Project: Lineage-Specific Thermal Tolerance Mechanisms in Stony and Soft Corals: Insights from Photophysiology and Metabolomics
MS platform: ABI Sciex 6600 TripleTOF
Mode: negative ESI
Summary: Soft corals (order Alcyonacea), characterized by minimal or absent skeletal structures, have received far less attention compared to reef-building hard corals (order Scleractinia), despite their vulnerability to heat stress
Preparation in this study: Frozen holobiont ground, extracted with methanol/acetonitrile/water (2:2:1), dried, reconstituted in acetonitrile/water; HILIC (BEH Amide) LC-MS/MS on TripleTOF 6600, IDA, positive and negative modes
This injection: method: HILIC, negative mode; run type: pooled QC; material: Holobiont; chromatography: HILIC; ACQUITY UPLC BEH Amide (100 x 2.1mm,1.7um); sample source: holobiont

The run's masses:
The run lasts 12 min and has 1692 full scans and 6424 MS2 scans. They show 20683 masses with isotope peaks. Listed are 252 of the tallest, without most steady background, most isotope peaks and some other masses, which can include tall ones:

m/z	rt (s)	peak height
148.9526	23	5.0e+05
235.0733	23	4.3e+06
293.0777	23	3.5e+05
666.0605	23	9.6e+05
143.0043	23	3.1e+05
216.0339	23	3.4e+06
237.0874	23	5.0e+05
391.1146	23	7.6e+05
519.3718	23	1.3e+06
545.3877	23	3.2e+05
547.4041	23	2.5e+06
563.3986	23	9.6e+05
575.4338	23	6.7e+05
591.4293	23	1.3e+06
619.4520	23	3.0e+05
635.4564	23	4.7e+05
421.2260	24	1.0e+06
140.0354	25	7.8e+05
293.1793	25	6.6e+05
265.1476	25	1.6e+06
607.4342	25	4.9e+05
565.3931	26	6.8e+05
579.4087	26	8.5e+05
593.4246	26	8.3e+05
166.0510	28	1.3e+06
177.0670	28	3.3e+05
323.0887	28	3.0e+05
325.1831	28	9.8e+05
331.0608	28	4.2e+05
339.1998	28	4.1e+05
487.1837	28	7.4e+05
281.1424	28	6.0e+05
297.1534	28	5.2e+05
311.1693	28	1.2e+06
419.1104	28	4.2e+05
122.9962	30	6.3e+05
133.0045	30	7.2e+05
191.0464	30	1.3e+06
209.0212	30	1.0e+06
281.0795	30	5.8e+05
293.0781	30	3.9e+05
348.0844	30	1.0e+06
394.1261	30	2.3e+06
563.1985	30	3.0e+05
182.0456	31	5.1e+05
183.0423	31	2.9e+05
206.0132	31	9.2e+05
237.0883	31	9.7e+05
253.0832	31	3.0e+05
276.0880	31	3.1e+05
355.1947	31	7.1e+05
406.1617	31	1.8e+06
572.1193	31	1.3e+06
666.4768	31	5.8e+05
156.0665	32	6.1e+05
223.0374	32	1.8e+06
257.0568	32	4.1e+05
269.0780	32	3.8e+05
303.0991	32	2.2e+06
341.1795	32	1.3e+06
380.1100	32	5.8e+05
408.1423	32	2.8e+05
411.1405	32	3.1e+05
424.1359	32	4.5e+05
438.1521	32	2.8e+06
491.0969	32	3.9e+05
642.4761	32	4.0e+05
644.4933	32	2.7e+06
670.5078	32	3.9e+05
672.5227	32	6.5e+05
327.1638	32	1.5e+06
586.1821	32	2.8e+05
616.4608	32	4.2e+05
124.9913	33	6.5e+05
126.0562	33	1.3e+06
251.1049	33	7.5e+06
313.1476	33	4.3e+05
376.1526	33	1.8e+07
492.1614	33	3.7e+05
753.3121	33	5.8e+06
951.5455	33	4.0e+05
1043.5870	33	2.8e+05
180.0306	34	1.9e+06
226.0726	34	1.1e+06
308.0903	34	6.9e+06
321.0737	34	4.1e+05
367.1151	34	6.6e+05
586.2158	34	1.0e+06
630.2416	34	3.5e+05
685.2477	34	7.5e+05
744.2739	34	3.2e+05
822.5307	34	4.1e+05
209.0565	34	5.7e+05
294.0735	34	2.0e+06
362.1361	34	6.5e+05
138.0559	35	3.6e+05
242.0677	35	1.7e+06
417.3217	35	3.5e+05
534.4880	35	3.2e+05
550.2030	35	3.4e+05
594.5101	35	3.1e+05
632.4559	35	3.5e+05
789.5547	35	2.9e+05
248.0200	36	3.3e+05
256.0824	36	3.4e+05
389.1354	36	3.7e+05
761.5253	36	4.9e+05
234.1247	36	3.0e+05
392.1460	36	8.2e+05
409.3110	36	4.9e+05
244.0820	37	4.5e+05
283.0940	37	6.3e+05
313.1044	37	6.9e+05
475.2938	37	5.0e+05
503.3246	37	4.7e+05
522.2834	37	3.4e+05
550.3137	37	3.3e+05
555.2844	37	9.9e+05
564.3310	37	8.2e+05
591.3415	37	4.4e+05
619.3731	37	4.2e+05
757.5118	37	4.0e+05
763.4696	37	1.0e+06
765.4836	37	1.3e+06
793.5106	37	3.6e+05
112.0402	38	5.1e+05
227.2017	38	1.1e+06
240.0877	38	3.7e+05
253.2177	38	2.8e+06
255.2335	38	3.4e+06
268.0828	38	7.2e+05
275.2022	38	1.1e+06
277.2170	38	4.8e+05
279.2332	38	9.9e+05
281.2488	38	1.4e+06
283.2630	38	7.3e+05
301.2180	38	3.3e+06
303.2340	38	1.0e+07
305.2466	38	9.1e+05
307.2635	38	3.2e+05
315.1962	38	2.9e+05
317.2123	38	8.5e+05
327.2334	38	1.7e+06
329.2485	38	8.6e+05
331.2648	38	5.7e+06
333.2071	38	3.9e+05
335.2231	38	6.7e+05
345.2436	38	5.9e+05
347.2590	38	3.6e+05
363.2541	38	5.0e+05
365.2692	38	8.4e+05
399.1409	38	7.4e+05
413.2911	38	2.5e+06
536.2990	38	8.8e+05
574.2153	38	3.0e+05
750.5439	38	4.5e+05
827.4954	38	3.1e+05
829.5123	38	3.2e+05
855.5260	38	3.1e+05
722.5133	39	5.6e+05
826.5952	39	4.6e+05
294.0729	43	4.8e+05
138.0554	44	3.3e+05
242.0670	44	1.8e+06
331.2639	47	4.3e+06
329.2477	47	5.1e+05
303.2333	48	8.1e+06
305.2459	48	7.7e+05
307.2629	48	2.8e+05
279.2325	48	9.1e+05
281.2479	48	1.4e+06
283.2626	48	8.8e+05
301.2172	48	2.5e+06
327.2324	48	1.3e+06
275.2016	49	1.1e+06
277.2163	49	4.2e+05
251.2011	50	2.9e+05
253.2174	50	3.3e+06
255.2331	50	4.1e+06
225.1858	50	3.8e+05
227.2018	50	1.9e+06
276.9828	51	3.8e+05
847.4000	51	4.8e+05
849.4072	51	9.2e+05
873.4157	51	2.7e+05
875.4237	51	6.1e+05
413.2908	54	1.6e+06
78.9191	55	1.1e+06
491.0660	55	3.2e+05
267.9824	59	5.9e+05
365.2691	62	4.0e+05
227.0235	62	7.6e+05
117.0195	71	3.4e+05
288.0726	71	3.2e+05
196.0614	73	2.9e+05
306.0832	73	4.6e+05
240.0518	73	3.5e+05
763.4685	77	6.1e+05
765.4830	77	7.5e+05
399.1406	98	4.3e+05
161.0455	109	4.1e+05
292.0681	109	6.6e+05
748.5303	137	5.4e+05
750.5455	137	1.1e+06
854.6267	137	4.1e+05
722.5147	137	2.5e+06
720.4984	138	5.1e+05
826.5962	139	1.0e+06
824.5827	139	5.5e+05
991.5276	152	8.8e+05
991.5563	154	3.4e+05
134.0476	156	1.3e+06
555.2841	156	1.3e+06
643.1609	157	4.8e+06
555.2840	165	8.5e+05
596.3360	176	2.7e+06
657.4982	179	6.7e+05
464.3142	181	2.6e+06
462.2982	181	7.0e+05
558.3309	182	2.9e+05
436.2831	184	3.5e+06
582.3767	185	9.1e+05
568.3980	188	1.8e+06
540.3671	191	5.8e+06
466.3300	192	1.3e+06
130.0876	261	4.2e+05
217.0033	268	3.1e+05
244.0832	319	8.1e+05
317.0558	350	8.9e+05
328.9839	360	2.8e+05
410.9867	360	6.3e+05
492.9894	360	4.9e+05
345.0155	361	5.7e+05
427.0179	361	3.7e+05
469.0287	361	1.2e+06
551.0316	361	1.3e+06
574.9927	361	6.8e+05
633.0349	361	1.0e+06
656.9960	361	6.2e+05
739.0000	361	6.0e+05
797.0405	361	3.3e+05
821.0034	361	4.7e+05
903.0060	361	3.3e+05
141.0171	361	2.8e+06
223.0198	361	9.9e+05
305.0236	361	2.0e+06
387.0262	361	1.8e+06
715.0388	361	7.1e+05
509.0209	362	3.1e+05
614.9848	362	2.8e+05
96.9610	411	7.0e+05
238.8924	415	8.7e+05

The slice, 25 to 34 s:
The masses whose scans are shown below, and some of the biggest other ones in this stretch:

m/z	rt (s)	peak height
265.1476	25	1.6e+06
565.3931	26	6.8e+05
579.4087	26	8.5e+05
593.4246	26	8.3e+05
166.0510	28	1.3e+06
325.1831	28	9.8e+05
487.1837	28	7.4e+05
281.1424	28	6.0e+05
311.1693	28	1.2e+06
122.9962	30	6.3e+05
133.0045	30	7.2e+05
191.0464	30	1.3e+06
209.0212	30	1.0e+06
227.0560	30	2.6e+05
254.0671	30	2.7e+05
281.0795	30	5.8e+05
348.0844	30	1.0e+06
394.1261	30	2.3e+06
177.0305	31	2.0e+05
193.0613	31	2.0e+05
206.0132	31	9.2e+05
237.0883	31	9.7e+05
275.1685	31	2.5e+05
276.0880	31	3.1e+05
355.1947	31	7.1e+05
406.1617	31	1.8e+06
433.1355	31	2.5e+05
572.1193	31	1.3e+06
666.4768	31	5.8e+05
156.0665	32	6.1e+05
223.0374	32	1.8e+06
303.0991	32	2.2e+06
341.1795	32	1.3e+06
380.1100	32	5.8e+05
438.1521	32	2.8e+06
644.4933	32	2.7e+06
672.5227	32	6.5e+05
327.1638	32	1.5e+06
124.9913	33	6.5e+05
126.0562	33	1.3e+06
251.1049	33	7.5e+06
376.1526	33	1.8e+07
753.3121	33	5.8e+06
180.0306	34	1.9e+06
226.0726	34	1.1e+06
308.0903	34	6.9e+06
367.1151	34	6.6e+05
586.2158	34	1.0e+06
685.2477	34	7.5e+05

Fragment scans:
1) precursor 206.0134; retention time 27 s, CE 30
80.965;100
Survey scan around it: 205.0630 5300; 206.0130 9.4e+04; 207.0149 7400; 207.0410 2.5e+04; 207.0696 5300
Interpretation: Likely formula C6H9NO5S ([M-H]-, ion C6H8NO5S-). A better scan would help confirm this. Confidence 0.86.
Peak formulas, by exact mass: 80.965 = HO3S-

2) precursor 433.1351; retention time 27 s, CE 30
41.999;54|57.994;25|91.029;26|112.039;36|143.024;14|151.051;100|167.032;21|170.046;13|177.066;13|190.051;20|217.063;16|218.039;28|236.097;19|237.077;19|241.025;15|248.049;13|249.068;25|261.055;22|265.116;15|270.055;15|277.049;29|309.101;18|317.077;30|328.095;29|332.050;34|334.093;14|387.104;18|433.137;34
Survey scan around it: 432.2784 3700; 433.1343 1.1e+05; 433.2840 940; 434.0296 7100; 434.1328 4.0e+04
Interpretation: Ranked ion formulas (unconfirmed): C19H21N4O8-, score 0.08.

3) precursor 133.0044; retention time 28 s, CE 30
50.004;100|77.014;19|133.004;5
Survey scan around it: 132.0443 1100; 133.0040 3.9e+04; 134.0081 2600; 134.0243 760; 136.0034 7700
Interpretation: Best ion formula, uncertain: C6HN2O2-. Confidence 0.61.
Peak formulas, by exact mass: 133.004 = C6HN2O2- precursor; 77.014 = C4HN2- (loss of C2O2); 50.004 = C3N- (loss of C3HNO2)

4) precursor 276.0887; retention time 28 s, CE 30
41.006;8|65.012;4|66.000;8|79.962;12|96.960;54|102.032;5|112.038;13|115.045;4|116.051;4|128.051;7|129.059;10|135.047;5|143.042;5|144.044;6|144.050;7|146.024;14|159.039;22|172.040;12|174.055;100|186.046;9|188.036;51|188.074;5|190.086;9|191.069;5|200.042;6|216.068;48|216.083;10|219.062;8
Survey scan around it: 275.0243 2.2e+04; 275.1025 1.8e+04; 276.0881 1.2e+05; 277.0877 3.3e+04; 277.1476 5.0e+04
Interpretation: Best ion formula, uncertain: C14H14NO5-. Confidence 0.67.
Peak formulas, by exact mass: 216.068 = C12H10NO3- (loss of C2H4O2); 190.086 = C11H12NO2- (loss of C3H2O3); 188.036 = C10H6NO3- (loss of C4H8O2); 174.055 = C10H8NO2-; 172.040 = C10H6NO2-; 144.044 = C9H6NO-; 128.051 = C9H6N-; 116.051 = C8H6N-

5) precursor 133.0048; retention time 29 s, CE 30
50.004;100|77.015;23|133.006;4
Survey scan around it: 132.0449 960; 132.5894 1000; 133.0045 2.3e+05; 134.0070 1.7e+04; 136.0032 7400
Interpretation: Likely formula C6H2N2O2 ([M-H]-, ion C6HN2O2-). Confidence 0.96.
Peak formulas, by exact mass: 77.015 = C4HN2- (loss of C2O2); 50.004 = C3N- (loss of C3HNO2)

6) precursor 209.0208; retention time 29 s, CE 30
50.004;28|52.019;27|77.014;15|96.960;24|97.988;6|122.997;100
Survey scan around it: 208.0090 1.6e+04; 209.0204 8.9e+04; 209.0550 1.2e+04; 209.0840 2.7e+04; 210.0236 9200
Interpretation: Formula C8H6N2O5 ([M-H]-), rings plus double bonds: 7. No structure assigned.
Peak formulas, by exact mass: 97.988 = C3NO3-; 77.014 = C4HN2-; 52.019 = C3H2N-; 50.004 = C3N-

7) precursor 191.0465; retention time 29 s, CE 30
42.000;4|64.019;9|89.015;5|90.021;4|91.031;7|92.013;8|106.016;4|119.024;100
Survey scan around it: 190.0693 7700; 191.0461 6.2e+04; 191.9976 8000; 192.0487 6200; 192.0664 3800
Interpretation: Composition C9H7N2O3-; not identified further. Confidence 1.00. Likely class: Pyridines and derivatives.
Peak formulas, by exact mass: 91.031 = C5H3N2-; 64.019 = C4H2N-

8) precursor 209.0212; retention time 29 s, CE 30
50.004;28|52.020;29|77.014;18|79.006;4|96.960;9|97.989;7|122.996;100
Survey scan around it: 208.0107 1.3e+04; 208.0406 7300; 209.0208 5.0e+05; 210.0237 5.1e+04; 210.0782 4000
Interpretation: Level 4: C8H6N2O5 | [M-H]-.
Peak formulas, by exact mass: 97.989 = C3NO3-; 77.014 = C4HN2-; 52.020 = C3H2N-; 50.004 = C3N-

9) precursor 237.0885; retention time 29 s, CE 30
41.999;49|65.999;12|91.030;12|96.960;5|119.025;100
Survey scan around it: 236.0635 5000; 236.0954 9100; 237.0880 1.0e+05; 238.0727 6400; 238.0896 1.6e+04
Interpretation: Likely formula C11H14N2O4 ([M-H]-, ion C11H13N2O4-). Confidence 0.98.
Peak formulas, by exact mass: 91.030 = C5H3N2-; 65.999 = C3NO-; 41.999 = CNO-

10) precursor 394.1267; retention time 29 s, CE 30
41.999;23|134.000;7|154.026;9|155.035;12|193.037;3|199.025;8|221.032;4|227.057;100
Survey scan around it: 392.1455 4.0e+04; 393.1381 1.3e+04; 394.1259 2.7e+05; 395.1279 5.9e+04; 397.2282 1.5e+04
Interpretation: Ranked ion formulas (unconfirmed): C17H20N3O8-, score 0.45.

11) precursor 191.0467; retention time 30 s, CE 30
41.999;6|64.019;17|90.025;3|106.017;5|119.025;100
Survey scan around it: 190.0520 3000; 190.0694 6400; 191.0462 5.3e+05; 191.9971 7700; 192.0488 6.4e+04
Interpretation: Composition C9H7N2O3-; not identified further. Confidence 1.00. Likely class: Pyridines and derivatives.
Peak formulas, by exact mass: 64.019 = C4H2N-; 41.999 = CNO-

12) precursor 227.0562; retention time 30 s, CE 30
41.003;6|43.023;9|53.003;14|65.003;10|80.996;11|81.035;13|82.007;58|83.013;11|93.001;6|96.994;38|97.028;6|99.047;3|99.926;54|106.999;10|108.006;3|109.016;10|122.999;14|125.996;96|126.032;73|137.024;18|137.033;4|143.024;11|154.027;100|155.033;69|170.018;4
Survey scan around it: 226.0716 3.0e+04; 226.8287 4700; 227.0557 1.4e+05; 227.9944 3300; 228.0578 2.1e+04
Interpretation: Composition C10H11O6-; not identified further. Confidence 0.99.
Peak formulas, by exact mass: 137.024 = C7H5O3- (loss of C3H6O3); 106.999 = C2H3O5-; 97.028 = C5H5O2-; 96.994 = C4HO3-; 81.035 = C5H5O-; 65.003 = C4HO-; 53.003 = C3HO-; 41.003 = C2HO-

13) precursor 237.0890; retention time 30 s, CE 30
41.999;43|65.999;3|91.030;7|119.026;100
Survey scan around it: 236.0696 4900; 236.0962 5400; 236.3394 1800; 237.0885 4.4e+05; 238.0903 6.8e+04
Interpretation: Likely formula C11H14N2O4 ([M-H]-, ion C11H13N2O4-). Confidence 0.97.
Peak formulas, by exact mass: 91.030 = C5H3N2-; 41.999 = CNO-

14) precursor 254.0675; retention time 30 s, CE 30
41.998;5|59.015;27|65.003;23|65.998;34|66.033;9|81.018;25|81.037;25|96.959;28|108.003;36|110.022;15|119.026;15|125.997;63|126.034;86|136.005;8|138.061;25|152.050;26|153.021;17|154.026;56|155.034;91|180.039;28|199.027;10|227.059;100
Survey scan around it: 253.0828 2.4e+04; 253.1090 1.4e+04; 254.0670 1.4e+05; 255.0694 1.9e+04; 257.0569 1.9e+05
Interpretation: Best ion formula, uncertain: C11H12NO6-. A better scan would help confirm this. Confidence 0.78.
Peak formulas, by exact mass: 155.034 = C7H7O4- (loss of C4H5NO2); 65.998 = C3NO-; 65.003 = C4HO-; 59.015 = C2H3O2-; 41.998 = CNO-

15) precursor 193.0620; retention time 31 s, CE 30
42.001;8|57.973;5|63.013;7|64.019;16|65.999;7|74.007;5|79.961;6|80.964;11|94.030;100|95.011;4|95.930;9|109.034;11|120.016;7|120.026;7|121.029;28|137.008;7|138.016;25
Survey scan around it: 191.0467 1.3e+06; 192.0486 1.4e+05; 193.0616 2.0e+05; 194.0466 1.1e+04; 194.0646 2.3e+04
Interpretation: Mass differences fit C5H7NO3 to 64.019. Ranked ion formulas (unconfirmed): C9H9N2O3-, score 0.52. If right, neutral C9H10N2O3, [M-H]-. Under C9H9N2O3-: fragment formulas: 121.029 C7H5O2-, 94.030 C5H4NO-, 65.999 C3NO-, 64.019 C4H2N-.

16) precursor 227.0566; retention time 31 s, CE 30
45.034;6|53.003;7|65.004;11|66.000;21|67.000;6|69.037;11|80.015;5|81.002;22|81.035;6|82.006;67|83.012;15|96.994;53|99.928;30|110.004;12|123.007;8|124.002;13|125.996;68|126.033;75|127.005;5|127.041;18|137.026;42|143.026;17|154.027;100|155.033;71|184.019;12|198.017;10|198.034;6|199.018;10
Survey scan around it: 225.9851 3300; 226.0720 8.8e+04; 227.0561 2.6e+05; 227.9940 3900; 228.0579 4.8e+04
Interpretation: Composition C10H11O6-; not identified further. Confidence 0.99.
Peak formulas, by exact mass: 155.033 = C7H7O4- (loss of C3H4O2); 127.041 = C6H7O3-; 127.005 = C5H3O4-; 96.994 = C4HO3-; 81.035 = C5H5O-; 65.004 = C4HO-; 53.003 = C3HO-; 45.034 = C2H5O-

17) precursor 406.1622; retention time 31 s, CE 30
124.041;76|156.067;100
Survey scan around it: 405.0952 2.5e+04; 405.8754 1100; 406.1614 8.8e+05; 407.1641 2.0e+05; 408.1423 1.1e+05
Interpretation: Best ion formula, uncertain: C19H24N3O7-. Confidence 0.54.
Peak formulas, by exact mass: 156.067 = C7H10NO3-; 124.041 = C6H6NO2-

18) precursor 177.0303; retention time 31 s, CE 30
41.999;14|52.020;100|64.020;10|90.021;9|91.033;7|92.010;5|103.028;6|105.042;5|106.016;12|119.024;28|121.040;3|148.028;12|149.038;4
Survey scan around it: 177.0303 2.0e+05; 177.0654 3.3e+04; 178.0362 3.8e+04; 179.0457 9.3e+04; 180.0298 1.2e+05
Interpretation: Likely formula C8H6N2O3 ([M-H]-, ion C8H5N2O3-). Confidence 0.83.
Peak formulas, by exact mass: 64.020 = C4H2N-; 52.020 = C3H2N-; 41.999 = CNO-

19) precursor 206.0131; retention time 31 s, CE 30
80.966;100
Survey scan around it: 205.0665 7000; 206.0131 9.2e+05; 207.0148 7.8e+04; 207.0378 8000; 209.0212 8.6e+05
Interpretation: Likely formula C6H9NO5S ([M-H]-, ion C6H8NO5S-). Confidence 0.98.
Possible structures for C6H9NO5S [M-H]- (probability): 1-ethyl-2,5-dioxopyrrolidine-3-sulfonic acid, CCN1C(=O)CC(S(=O)(=O)O)C1=O, p=15%; not listed, p=85%
Peak formulas, by exact mass: 80.966 = HO3S-

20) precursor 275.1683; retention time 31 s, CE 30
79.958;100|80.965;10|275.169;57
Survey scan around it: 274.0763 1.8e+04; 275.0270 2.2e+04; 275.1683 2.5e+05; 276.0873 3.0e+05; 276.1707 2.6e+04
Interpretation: Likely formula C14H28O3S ([M-H]-, ion C14H27O3S-). Confidence 1.00. Likely class: Organic sulfonic acids and derivatives.
Possible structures for C14H28O3S [M-H]- (probability): tetradec-1-ene-1-sulfonic acid, CCCCCCCCCCCCC=CS(=O)(=O)O, p=44%; not listed, p=56%
Peak formulas, by exact mass: 275.169 = C14H27O3S- precursor; 80.965 = HO3S-

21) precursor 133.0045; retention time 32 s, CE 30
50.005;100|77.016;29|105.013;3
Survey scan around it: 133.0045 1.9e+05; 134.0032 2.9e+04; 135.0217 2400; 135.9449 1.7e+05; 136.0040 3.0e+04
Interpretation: Likely formula C6H2N2O2 ([M-H]-, ion C6HN2O2-). Confidence 0.96.
Peak formulas, by exact mass: 50.005 = C3N- (loss of C3HNO2)

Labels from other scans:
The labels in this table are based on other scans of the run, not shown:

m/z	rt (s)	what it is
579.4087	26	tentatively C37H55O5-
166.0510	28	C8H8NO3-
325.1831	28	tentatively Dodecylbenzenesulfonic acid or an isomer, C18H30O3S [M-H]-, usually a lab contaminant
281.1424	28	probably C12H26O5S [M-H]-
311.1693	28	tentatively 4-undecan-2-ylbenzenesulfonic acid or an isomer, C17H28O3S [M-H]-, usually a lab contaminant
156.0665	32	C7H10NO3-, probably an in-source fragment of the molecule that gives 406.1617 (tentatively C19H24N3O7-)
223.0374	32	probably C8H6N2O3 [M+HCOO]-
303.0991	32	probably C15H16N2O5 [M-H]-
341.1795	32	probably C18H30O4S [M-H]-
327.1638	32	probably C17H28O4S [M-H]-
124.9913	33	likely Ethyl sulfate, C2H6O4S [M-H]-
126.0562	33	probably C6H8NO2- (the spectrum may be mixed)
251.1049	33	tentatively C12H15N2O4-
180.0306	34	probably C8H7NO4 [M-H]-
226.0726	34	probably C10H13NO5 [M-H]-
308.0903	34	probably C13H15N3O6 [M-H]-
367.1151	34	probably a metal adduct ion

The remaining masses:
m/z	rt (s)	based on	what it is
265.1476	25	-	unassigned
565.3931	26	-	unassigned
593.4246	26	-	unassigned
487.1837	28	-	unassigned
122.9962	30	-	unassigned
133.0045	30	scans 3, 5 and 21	probably C6H2N2O2 [M-H]-
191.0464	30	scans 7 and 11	C9H7N2O3-
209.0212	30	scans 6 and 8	probably C8H6N2O5 [M-H]-
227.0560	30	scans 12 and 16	C10H11O6-
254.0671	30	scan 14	tentatively C11H12NO6-
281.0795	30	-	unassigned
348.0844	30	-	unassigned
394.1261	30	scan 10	unassigned
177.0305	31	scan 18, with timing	probably [M-H]- of the molecule that gives 223.0374 (C8H6N2O3)
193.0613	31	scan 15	unassigned
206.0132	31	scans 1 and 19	probably C6H9NO5S [M-H]-
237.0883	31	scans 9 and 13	probably C11H14N2O4 [M-H]-
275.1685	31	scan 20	probably C14H28O3S [M-H]-
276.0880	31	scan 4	tentatively C14H14NO5-
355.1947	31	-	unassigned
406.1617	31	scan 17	tentatively C19H24N3O7-
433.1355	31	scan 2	unassigned
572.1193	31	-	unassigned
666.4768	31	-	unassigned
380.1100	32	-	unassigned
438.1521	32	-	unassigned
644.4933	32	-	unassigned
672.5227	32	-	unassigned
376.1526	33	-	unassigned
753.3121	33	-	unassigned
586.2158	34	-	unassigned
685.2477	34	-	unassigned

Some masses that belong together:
- At 32 s, 2 masses probably come from one molecule, C8H6N2O3: 223.0374 [M+HCOO]- and 177.0305 [M-H]-.